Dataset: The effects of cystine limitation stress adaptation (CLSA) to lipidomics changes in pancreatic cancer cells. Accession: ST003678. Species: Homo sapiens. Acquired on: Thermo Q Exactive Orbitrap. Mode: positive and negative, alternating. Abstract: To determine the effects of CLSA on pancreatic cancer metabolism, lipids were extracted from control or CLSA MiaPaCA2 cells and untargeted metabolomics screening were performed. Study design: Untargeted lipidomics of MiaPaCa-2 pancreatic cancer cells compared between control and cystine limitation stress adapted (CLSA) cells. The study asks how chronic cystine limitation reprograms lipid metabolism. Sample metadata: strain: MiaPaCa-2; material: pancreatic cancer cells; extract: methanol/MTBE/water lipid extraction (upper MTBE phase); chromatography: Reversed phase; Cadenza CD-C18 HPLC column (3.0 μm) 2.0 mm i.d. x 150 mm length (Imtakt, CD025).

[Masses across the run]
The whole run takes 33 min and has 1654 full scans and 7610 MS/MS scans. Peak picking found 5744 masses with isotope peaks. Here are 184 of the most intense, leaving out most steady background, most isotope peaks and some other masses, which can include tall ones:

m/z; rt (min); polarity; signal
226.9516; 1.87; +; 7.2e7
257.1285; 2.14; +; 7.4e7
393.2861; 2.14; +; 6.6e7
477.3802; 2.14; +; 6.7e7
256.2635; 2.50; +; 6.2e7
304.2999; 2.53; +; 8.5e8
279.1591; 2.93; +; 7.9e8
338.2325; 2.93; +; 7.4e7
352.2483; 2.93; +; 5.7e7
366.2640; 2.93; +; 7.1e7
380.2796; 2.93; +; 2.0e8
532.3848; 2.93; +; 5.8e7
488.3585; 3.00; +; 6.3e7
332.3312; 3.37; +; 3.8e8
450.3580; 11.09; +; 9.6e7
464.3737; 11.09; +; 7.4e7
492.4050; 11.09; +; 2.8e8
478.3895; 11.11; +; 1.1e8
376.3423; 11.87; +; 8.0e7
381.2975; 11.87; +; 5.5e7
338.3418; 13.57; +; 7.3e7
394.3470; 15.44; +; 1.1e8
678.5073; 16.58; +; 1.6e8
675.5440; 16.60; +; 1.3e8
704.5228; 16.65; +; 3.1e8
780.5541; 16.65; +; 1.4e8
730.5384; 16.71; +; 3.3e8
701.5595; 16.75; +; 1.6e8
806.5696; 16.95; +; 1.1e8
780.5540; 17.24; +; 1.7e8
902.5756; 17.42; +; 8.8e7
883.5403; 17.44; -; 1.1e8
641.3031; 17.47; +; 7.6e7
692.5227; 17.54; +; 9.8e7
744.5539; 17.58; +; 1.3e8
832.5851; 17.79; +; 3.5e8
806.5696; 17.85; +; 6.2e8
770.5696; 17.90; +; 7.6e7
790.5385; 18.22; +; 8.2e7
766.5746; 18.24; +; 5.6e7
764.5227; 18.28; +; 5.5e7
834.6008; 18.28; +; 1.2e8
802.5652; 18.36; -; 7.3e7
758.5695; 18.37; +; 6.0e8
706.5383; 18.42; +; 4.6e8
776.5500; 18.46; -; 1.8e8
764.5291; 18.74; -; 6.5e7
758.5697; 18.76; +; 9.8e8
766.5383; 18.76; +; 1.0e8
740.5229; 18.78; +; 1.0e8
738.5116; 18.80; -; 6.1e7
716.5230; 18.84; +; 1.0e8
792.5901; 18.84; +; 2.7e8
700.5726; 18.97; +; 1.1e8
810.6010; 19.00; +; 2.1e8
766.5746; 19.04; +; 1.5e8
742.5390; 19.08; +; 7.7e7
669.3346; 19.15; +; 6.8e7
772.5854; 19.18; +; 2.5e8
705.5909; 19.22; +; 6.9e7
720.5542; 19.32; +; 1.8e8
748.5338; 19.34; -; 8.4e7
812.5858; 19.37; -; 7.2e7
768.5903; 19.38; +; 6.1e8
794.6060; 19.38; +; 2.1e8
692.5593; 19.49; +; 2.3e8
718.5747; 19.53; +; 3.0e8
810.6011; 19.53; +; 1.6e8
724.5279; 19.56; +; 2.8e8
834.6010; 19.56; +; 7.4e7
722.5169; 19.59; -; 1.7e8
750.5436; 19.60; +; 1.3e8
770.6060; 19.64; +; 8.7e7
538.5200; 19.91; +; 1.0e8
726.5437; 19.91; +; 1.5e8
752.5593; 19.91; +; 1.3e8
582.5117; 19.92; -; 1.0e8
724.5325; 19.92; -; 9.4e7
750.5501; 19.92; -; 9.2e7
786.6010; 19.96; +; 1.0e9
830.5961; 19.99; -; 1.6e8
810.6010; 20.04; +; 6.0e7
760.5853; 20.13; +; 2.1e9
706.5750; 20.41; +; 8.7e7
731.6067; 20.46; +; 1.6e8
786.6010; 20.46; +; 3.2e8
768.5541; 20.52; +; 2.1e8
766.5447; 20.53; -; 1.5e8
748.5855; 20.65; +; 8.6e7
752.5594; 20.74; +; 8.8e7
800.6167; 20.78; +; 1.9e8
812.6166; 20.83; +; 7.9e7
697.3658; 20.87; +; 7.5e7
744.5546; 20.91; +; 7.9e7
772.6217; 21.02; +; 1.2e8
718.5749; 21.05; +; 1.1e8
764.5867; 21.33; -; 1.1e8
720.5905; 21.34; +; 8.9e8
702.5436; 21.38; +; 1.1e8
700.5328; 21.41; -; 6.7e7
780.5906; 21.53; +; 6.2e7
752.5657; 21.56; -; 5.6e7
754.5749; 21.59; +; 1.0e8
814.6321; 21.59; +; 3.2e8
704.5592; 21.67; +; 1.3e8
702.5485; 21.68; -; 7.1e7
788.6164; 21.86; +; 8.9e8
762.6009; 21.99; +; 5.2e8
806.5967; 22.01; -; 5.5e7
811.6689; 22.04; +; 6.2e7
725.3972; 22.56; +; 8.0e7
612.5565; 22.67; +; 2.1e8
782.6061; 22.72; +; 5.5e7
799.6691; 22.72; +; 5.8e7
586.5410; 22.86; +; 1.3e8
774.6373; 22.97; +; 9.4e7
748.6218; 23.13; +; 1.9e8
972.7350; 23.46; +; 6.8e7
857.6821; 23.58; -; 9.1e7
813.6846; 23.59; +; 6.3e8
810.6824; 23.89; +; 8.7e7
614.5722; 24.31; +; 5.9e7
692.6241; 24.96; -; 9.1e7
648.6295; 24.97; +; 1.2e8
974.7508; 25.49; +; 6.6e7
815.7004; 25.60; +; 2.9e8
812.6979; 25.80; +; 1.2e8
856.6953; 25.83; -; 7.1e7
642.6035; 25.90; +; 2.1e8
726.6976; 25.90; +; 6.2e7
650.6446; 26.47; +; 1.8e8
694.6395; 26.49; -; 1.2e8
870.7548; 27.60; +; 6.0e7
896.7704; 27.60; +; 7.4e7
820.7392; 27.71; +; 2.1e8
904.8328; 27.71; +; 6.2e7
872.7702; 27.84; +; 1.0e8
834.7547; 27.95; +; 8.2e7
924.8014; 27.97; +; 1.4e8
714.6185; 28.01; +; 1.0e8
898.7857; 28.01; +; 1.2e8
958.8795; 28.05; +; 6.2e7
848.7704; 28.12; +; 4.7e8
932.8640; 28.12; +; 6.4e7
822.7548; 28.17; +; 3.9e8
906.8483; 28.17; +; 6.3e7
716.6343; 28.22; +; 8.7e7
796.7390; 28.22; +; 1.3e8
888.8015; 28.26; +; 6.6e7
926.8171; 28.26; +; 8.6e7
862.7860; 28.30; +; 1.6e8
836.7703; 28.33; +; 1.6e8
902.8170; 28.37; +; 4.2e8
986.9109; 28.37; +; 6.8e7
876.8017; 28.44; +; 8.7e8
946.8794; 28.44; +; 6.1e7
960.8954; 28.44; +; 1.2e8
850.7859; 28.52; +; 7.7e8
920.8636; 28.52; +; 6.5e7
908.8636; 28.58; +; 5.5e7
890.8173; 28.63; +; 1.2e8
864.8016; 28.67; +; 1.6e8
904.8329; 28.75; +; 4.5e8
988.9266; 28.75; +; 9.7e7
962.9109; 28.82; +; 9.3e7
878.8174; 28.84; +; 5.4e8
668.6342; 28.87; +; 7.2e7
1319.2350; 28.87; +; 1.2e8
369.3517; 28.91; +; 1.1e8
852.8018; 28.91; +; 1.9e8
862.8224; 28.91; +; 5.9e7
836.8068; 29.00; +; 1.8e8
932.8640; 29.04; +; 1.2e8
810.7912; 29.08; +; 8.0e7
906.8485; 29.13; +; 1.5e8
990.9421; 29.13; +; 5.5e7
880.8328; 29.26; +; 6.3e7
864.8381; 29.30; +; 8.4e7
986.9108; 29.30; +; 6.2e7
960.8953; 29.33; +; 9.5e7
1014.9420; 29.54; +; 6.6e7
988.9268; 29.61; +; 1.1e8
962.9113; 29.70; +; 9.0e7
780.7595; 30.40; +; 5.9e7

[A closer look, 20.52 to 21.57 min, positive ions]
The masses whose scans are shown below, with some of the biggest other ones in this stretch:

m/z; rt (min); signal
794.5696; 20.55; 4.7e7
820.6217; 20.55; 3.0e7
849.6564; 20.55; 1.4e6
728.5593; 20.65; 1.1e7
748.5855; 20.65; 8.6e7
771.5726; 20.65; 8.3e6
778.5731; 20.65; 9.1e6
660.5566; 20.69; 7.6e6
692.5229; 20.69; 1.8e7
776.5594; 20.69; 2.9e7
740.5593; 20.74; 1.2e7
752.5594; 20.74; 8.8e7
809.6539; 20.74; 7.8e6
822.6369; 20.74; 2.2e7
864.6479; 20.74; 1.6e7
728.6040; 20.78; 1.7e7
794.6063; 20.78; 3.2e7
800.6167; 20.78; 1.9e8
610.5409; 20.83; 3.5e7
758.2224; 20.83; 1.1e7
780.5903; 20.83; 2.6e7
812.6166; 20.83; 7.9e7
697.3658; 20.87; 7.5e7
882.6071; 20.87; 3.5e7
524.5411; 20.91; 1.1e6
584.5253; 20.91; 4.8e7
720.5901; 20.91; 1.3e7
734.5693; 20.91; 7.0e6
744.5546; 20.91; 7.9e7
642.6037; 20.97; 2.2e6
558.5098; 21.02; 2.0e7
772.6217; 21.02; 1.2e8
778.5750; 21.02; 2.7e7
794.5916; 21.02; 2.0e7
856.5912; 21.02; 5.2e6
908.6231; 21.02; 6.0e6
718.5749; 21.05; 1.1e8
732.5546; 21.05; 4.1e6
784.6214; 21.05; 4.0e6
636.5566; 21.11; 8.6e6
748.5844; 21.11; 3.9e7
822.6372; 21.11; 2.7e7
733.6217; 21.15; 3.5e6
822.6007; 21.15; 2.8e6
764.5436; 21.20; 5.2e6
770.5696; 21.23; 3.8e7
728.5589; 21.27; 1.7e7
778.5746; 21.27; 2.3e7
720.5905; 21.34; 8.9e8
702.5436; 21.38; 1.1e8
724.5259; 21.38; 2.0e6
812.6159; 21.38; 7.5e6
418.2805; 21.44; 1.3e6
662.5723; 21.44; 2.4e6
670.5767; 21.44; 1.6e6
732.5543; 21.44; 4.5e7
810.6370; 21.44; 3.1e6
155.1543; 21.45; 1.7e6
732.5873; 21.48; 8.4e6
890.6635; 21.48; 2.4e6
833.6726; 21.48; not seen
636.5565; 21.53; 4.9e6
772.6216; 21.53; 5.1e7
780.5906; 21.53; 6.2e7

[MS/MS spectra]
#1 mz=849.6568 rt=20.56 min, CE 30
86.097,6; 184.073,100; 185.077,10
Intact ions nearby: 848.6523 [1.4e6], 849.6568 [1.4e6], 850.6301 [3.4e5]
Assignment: Likely the lipid PC O-42:6 (C50H90NO7P, [M+H]+). What was isolated is the M+1 isotope of that ion.

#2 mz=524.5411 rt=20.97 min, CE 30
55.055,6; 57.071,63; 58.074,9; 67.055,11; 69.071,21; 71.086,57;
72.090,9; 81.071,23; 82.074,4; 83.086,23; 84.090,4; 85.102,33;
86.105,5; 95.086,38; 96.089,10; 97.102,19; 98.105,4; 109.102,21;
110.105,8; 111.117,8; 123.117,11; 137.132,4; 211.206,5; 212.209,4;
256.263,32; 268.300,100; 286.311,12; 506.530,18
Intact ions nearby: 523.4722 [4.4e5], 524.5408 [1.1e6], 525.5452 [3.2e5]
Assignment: Likely formula C34H69NO2 ([M+H]+, ion C34H70NO2+).
Possible structures for C34H69NO2 [M+H]+ (probability): N-[(2S,3R)-3-hydroxyoctadecan-2-yl]hexadecanamide, CCCCCCCCCCCCCCCC(=O)NC(C)C(O)CCCCCCCCCCCCCCC, p=0.47 | something else, p=0.53
Peak assignments: 55.055: C4H7+ | 57.071: C4H9+ | 67.055: C5H7+ | 69.071: C5H9+ | 71.086: C5H11+ | 81.071: C6H9+ | 83.086: C6H11+ | 85.102: C6H13+ | 95.086: C7H11+ | 97.102: C7H13+ | 109.102: C8H13+ | 111.117: C8H15+ | 123.117: C9H15+ | 137.132: C10H17+ | 211.206: C14H27O+ | 256.263: C16H34NO+ | 268.300: C18H38N+ | 286.311: C18H40NO+ | 506.530: C34H68NO+ (loss of H2O)

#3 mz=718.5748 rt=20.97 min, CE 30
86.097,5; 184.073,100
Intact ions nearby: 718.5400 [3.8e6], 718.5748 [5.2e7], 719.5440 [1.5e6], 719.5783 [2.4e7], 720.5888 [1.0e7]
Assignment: Likely formula C40H80NO7P ([M+H]+, ion C40H81NO7P+). Class: Glycerophospholipids.
Peak assignments: 86.097: C5H12N+ | 184.073: C5H15NO4P+

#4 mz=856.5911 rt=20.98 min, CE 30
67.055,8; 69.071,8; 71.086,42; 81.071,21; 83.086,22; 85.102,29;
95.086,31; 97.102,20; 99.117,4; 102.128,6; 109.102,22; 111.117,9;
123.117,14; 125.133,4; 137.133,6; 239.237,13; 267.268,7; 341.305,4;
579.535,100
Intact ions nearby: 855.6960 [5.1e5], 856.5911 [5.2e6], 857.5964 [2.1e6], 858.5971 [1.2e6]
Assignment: Fragments are those of a phosphatidylinositol. Mass fits PI 34:0, C43H83O13P, as [M+NH4]+. Sum composition; the individual chains are not resolved.
Peak assignments: 67.055: C5H7+ | 69.071: C5H9+ | 71.086: C5H11+ | 81.071: C6H9+ | 83.086: C6H11+ | 85.102: C6H13+ | 95.086: C7H11+ | 97.102: C7H13+ | 99.117: C7H15+ | 102.128: C6H16N+ | 109.102: C8H13+ | 111.117: C8H15+ | 123.117: C9H15+ | 137.133: C10H17+ | 239.237: C16H31O+ | 267.268: C18H35O+ | 341.305: C21H41O3+ | 579.535: C37H71O4+

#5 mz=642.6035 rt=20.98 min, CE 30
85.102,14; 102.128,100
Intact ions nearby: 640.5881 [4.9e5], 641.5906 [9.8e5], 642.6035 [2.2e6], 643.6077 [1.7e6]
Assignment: Ion formula C39H80NO5+; adduct and structure open. Class: Glycerolipids.
Peak assignments: 85.102: C6H13+

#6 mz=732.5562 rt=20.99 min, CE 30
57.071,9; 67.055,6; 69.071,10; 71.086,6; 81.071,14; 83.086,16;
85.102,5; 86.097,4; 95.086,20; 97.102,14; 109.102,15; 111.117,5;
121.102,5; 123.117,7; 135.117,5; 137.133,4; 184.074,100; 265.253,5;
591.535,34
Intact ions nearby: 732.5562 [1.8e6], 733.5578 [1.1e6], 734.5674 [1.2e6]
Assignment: Ion formula C40H79NO8P+; adduct and structure open. Class: Glycerophospholipids.
Peak assignments: 57.071: C4H9+ | 67.055: C5H7+ | 69.071: C5H9+ | 71.086: C5H11+ | 81.071: C6H9+ | 83.086: C6H11+ | 85.102: C6H13+ | 95.086: C7H11+ | 97.102: C7H13+ | 109.102: C8H13+ | 111.117: C8H15+ | 121.102: C9H13+ | 123.117: C9H15+ | 135.117: C10H15+ | 137.133: C10H17+ | 184.074: C5H15NO4P+ | 265.253: C18H33O+ | 591.535: C38H71O4+

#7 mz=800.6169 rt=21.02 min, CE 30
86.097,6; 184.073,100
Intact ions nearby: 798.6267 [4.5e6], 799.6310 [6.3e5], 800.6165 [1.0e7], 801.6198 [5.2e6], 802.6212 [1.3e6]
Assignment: Likely formula C45H86NO8P ([M+H]+, ion C45H87NO8P+).
Peak assignments: 86.097: C5H12N+ | 184.073: C5H15NO4P+

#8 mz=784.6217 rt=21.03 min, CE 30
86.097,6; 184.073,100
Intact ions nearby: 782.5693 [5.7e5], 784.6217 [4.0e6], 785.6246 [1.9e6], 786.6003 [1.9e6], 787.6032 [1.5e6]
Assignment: Ion formula C45H87NO7P+; adduct and structure open. Class: Glycerophospholipids.
Peak assignments: 86.097: C5H12N+ | 184.073: C5H15NO4P+

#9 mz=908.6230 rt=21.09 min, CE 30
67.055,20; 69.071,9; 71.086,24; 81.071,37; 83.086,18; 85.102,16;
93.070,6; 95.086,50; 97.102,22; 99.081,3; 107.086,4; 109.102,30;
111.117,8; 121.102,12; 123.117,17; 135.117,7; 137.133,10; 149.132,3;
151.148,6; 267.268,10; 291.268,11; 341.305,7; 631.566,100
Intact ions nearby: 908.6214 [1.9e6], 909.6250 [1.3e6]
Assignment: Level 3: PI 38:2 | C47H87O13P | [M+NH4]+. Only the total of carbons and double bonds is known.
Peak assignments: 67.055: C5H7+ | 69.071: C5H9+ | 71.086: C5H11+ | 81.071: C6H9+ | 83.086: C6H11+ | 85.102: C6H13+ | 93.070: C7H9+ | 95.086: C7H11+ | 97.102: C7H13+ | 107.086: C8H11+ | 109.102: C8H13+ | 111.117: C8H15+ | 121.102: C9H13+ | 123.117: C9H15+ | 135.117: C10H15+ | 137.133: C10H17+ | 151.148: C11H19+ | 267.268: C18H35O+ | 291.268: C20H35O+ | 341.305: C21H41O3+ | 631.566: C41H75O4+

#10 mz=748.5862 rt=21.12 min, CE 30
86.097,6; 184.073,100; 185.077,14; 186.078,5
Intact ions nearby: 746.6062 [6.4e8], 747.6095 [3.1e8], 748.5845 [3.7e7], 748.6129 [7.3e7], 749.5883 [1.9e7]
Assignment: Likely formula C41H82NO8P ([M+H]+, ion C41H83NO8P+).
Peak assignments: 86.097: C5H12N+ | 184.073: C5H15NO4P+

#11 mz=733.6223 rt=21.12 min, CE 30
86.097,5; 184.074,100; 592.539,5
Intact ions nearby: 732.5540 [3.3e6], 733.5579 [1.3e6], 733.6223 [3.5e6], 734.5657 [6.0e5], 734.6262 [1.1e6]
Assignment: [M+H]+ of SM 36:0;O2, C41H85N2O6P (rule-based lipid annotation).
Peak assignments: 86.097: C5H12N+ | 184.074: C5H15NO4P+

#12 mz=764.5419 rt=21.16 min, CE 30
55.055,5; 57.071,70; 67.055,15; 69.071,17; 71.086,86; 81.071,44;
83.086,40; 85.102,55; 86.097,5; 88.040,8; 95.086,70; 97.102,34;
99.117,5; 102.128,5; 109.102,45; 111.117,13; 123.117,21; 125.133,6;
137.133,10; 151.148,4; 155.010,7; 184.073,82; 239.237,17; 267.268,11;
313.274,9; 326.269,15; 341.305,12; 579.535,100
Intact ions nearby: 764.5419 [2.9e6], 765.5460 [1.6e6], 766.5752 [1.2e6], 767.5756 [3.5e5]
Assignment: Lipid: PS 34:0 (C40H78NO10P, [M+H]+).
Peak assignments: 55.055: C4H7+ | 57.071: C4H9+ | 67.055: C5H7+ | 69.071: C5H9+ | 71.086: C5H11+ | 81.071: C6H9+ | 83.086: C6H11+ | 85.102: C6H13+ | 88.040: C3H6NO2+ | 95.086: C7H11+ | 97.102: C7H13+ | 99.117: C7H15+ | 102.128: C6H16N+ | 109.102: C8H13+ | 111.117: C8H15+ | 123.117: C9H15+ | 125.133: C9H17+ | 137.133: C10H17+ | 151.148: C11H19+ | 155.010: C3H8O5P+ | 239.237: C16H31O+ | 267.268: C18H35O+ | 313.274: C19H37O3+ | 326.269: C19H36NO3+ | 341.305: C21H41O3+ | 579.535: C37H71O4+

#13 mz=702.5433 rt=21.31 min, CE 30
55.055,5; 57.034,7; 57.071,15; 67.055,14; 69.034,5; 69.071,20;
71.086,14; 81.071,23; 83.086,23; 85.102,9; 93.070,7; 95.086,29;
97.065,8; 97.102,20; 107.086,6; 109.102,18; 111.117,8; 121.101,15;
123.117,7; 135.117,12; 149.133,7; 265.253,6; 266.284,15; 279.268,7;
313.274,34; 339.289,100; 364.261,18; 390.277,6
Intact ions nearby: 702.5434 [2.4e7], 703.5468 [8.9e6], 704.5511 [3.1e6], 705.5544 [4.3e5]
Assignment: Ion formula C39H77NO7P+; adduct and structure open.
Peak assignments: 55.055: C4H7+ | 57.034: C3H5O+ | 57.071: C4H9+ | 67.055: C5H7+ | 69.034: C4H5O+ | 69.071: C5H9+ | 71.086: C5H11+ | 81.071: C6H9+ | 83.086: C6H11+ | 85.102: C6H13+ | 93.070: C7H9+ | 95.086: C7H11+ | 97.065: C6H9O+ | 97.102: C7H13+ | 107.086: C8H11+ | 109.102: C8H13+ | 111.117: C8H15+ | 121.101: C9H13+ | 123.117: C9H15+ | 135.117: C10H15+ | 149.133: C11H17+ | 265.253: C18H33O+ | 266.284: C18H36N+ | 279.268: C19H35O+ | 313.274: C19H37O3+ | 339.289: C21H39O3+ | 364.261: C18H39NO4P+ | 390.277: C20H41NO4P+

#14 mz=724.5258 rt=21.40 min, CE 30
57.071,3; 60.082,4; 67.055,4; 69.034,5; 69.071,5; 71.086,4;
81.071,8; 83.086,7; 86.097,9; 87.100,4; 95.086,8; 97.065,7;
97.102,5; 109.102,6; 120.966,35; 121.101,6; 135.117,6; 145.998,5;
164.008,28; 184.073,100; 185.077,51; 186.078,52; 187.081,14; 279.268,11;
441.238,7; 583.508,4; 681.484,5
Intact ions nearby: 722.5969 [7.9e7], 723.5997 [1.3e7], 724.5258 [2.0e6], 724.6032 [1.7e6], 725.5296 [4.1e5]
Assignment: Ion formula C39H76NNaO7P+; adduct and structure open. Class: Glycerophospholipids.
Peak assignments: 67.055: C5H7+ | 69.034: C4H5O+ | 69.071: C5H9+ | 81.071: C6H9+ | 83.086: C6H11+ | 86.097: C5H12N+ | 95.086: C7H11+ | 97.065: C6H9O+ | 97.102: C7H13+ | 109.102: C8H13+ | 121.101: C9H13+ | 135.117: C10H15+ | 145.998: C2H6NNaO3P+ | 164.008: C2H8NNaO4P+ | 279.268: C19H35O+ | 441.238: C21H39NaO6P+ | 583.508: C37H68NaO3+ | 681.484: C37H71NaO7P+ (loss of C2H5N)

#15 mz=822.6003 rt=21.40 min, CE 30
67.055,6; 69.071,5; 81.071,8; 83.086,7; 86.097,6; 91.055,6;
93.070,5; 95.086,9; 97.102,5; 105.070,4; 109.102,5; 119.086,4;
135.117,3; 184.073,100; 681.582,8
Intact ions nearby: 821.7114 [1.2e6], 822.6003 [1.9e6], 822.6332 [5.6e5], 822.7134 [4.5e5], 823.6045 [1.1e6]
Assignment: Tentative composition C47H85NO8P+. Class: Glycerophospholipids.
Peak assignments: 67.055: C5H7+ | 69.071: C5H9+ | 81.071: C6H9+ | 83.086: C6H11+ | 86.097: C5H12N+ | 91.055: C7H7+ | 93.070: C7H9+ | 95.086: C7H11+ | 97.102: C7H13+ | 105.070: C8H9+ | 109.102: C8H13+ | 119.086: C9H11+ | 184.073: C5H15NO4P+ | 681.582: C45H77O4+

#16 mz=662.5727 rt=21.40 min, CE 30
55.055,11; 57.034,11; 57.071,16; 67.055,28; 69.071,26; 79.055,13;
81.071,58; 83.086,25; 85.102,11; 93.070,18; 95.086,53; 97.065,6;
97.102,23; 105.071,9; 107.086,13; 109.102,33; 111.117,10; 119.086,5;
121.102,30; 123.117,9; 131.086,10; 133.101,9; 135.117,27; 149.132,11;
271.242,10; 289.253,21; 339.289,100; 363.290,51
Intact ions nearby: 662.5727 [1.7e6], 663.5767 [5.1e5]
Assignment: diacylglycerol; DG 18:1_20:3; C41H72O5; [M+NH4]+.
Peak assignments: 55.055: C4H7+ | 57.034: C3H5O+ | 57.071: C4H9+ | 67.055: C5H7+ | 69.071: C5H9+ | 79.055: C6H7+ | 81.071: C6H9+ | 83.086: C6H11+ | 85.102: C6H13+ | 93.070: C7H9+ | 95.086: C7H11+ | 97.065: C6H9O+ | 97.102: C7H13+ | 105.071: C8H9+ | 107.086: C8H11+ | 109.102: C8H13+ | 111.117: C8H15+ | 119.086: C9H11+ | 121.102: C9H13+ | 123.117: C9H15+ | 131.086: C10H11+ | 133.101: C10H13+ | 135.117: C10H15+ | 149.132: C11H17+ | 271.242: C20H31+ | 289.253: C20H33O+ | 339.289: C21H39O3+ | 363.290: C23H39O3+

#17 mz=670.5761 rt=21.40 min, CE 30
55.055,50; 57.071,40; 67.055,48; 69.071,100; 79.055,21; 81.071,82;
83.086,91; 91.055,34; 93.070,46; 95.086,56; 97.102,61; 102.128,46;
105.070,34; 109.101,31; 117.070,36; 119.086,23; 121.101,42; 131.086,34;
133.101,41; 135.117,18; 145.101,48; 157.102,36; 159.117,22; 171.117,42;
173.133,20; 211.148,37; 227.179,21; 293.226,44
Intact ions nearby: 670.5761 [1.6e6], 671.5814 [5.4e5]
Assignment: Ion formula C43H76NO4+; adduct and structure open. Class: Glycerolipids.
Peak assignments: 55.055: C4H7+ | 57.071: C4H9+ | 67.055: C5H7+ | 69.071: C5H9+ | 79.055: C6H7+ | 81.071: C6H9+ | 83.086: C6H11+ | 91.055: C7H7+ | 93.070: C7H9+ | 95.086: C7H11+ | 97.102: C7H13+ | 105.070: C8H9+ | 109.101: C8H13+ | 117.070: C9H9+ | 119.086: C9H11+ | 121.101: C9H13+ | 131.086: C10H11+ | 133.101: C10H13+ | 135.117: C10H15+ | 145.101: C11H13+ | 157.102: C12H13+ | 159.117: C12H15+ | 171.117: C13H15+ | 173.133: C13H17+ | 211.148: C16H19+ | 227.179: C17H23+ | 293.226: C22H29+

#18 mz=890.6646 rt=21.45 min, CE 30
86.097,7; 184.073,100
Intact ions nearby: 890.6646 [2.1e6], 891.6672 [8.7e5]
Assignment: [M+H]+ of PC 44:6, C52H92NO8P.
Peak assignments: 86.097: C5H12N+ | 184.073: C5H15NO4P+

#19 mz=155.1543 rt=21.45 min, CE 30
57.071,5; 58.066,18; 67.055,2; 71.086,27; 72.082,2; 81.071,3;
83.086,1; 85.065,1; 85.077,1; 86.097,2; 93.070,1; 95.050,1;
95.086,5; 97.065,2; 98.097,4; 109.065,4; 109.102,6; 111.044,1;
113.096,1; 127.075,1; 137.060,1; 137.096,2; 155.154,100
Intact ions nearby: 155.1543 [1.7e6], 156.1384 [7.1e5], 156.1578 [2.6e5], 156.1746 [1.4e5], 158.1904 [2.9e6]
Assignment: Ion formula C9H19N2+; adduct and structure open.
Peak assignments: 57.071: C4H9+ (loss of C5H10N2) | 58.066: C3H8N+ (loss of C6H11N) | 67.055: C5H7+ (loss of C4H12N2) | 71.086: C5H11+ (loss of C4H8N2) | 72.082: C4H10N+ (loss of C5H9N) | 81.071: C6H9+ (loss of C3H10N2) | 85.077: C4H9N2+ (loss of C5H10) | 86.097: C5H12N+ (loss of C4H7N) | 95.086: C7H11+ (loss of C2H8N2) | 98.097: C6H12N+ (loss of C3H7N) | 109.102: C8H13+ (loss of CH6N2) | 155.154: C9H19N2+ (precursor)

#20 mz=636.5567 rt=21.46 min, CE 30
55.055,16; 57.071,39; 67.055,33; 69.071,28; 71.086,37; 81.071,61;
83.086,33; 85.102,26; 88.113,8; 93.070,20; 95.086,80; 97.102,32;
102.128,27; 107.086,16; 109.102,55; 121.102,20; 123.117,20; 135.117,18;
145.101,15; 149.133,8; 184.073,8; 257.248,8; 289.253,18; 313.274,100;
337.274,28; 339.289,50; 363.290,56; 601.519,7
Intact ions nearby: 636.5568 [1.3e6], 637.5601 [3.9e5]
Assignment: Ion formula C39H74NO5+; adduct and structure open. Class: Glycerolipids.
Peak assignments: 55.055: C4H7+ | 57.071: C4H9+ | 67.055: C5H7+ | 69.071: C5H9+ | 71.086: C5H11+ | 81.071: C6H9+ | 83.086: C6H11+ | 85.102: C6H13+ | 93.070: C7H9+ | 95.086: C7H11+ | 97.102: C7H13+ | 107.086: C8H11+ | 109.102: C8H13+ | 121.102: C9H13+ | 123.117: C9H15+ | 135.117: C10H15+ | 145.101: C11H13+ | 149.133: C11H17+ | 257.248: C16H33O2+ | 289.253: C20H33O+ | 313.274: C19H37O3+ | 337.274: C21H37O3+ | 339.289: C21H39O3+ | 363.290: C23H39O3+ | 601.519: C39H69O4+ (loss of H2O + NH3)

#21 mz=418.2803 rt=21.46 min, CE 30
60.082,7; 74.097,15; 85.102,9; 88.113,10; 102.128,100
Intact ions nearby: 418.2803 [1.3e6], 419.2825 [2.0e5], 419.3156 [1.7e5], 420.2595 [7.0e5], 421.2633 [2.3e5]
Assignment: Candidate ion formulas, none certain: C21H40NO7+ 0.89. If C21H40NO7+: assigned ions: 102.128 C6H16N+, 88.113 C5H14N+, 85.102 C6H13+, 74.097 C4H12N+, 60.082 C3H10N+.

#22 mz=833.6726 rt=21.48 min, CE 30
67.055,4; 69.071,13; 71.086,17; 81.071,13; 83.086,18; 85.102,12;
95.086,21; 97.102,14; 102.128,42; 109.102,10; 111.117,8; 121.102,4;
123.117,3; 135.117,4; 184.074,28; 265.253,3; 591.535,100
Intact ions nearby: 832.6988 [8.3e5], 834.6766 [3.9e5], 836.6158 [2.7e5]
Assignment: Low-mass fragments fit 111.117 C8H15+, 109.102 C8H13+, 102.128 C6H16N+, 97.102 C7H13+, 95.086 C7H11+, 85.102 C6H13+, 83.086 C6H11+, 81.071 C6H9+, 71.086 C5H11+, 69.071 C5H9+.

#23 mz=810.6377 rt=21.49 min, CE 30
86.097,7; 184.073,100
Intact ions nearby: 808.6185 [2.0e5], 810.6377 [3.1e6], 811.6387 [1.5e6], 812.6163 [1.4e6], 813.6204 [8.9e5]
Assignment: Ion formula C47H89NO7P+; adduct and structure open. Class: Glycerophospholipids.
Peak assignments: 86.097: C5H12N+ | 184.073: C5H15NO4P+

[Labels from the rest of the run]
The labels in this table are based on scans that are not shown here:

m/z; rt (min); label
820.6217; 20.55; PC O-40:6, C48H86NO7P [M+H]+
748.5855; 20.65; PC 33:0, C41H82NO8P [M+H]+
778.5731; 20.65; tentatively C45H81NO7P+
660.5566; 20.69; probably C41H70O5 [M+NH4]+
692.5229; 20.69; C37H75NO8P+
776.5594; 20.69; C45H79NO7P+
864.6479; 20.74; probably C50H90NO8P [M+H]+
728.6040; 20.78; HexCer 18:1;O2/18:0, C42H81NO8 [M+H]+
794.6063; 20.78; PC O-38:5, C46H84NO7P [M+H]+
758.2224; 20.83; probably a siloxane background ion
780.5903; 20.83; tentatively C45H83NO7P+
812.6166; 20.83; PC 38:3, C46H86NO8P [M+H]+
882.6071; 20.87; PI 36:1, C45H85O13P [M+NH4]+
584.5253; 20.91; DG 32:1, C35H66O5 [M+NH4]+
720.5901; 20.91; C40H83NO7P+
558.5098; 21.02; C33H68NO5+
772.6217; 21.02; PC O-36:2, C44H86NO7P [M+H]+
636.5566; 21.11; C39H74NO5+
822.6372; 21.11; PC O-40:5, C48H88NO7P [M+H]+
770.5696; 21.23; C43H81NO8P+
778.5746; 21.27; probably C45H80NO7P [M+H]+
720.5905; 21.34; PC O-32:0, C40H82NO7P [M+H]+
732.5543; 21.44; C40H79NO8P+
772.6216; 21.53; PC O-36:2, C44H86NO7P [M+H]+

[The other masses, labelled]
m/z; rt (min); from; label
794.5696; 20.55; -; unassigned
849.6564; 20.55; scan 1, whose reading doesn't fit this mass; unassigned
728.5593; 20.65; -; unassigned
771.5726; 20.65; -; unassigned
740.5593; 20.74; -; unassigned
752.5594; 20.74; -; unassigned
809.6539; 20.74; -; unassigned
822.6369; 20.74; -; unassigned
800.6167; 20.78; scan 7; probably C45H86NO8P [M+H]+
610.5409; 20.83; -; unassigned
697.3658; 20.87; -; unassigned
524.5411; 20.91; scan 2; probably C34H69NO2 [M+H]+
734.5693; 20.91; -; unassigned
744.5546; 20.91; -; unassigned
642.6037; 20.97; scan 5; C39H80NO5+
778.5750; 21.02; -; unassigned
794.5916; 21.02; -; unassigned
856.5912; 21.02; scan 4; PI 34:0, C43H83O13P [M+NH4]+
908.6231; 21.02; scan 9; PI 38:2, C47H87O13P [M+NH4]+
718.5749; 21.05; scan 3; probably C40H80NO7P [M+H]+
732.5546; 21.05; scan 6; C40H79NO8P+
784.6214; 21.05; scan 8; C45H87NO7P+
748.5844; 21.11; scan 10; probably C41H82NO8P [M+H]+
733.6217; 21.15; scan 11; SM 36:0;O2, C41H85N2O6P [M+H]+
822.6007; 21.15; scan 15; tentatively C47H85NO8P+
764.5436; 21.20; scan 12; PS 34:0, C40H78NO10P [M+H]+
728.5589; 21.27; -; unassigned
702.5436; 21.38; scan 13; C39H77NO7P+
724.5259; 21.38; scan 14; C39H76NNaO7P+
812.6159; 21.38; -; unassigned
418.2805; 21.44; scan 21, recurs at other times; unassigned (perhaps background, or a peak's tail)
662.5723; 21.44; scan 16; DG 18:1_20:3, C41H72O5 [M+NH4]+
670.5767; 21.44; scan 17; C43H76NO4+
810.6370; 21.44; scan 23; C47H89NO7P+
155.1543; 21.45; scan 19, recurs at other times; C9H19N2+ (perhaps background, or a peak's tail)
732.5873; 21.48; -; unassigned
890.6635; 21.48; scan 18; PC 44:6, C52H92NO8P [M+H]+
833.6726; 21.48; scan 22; unassigned
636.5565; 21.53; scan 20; C39H74NO5+
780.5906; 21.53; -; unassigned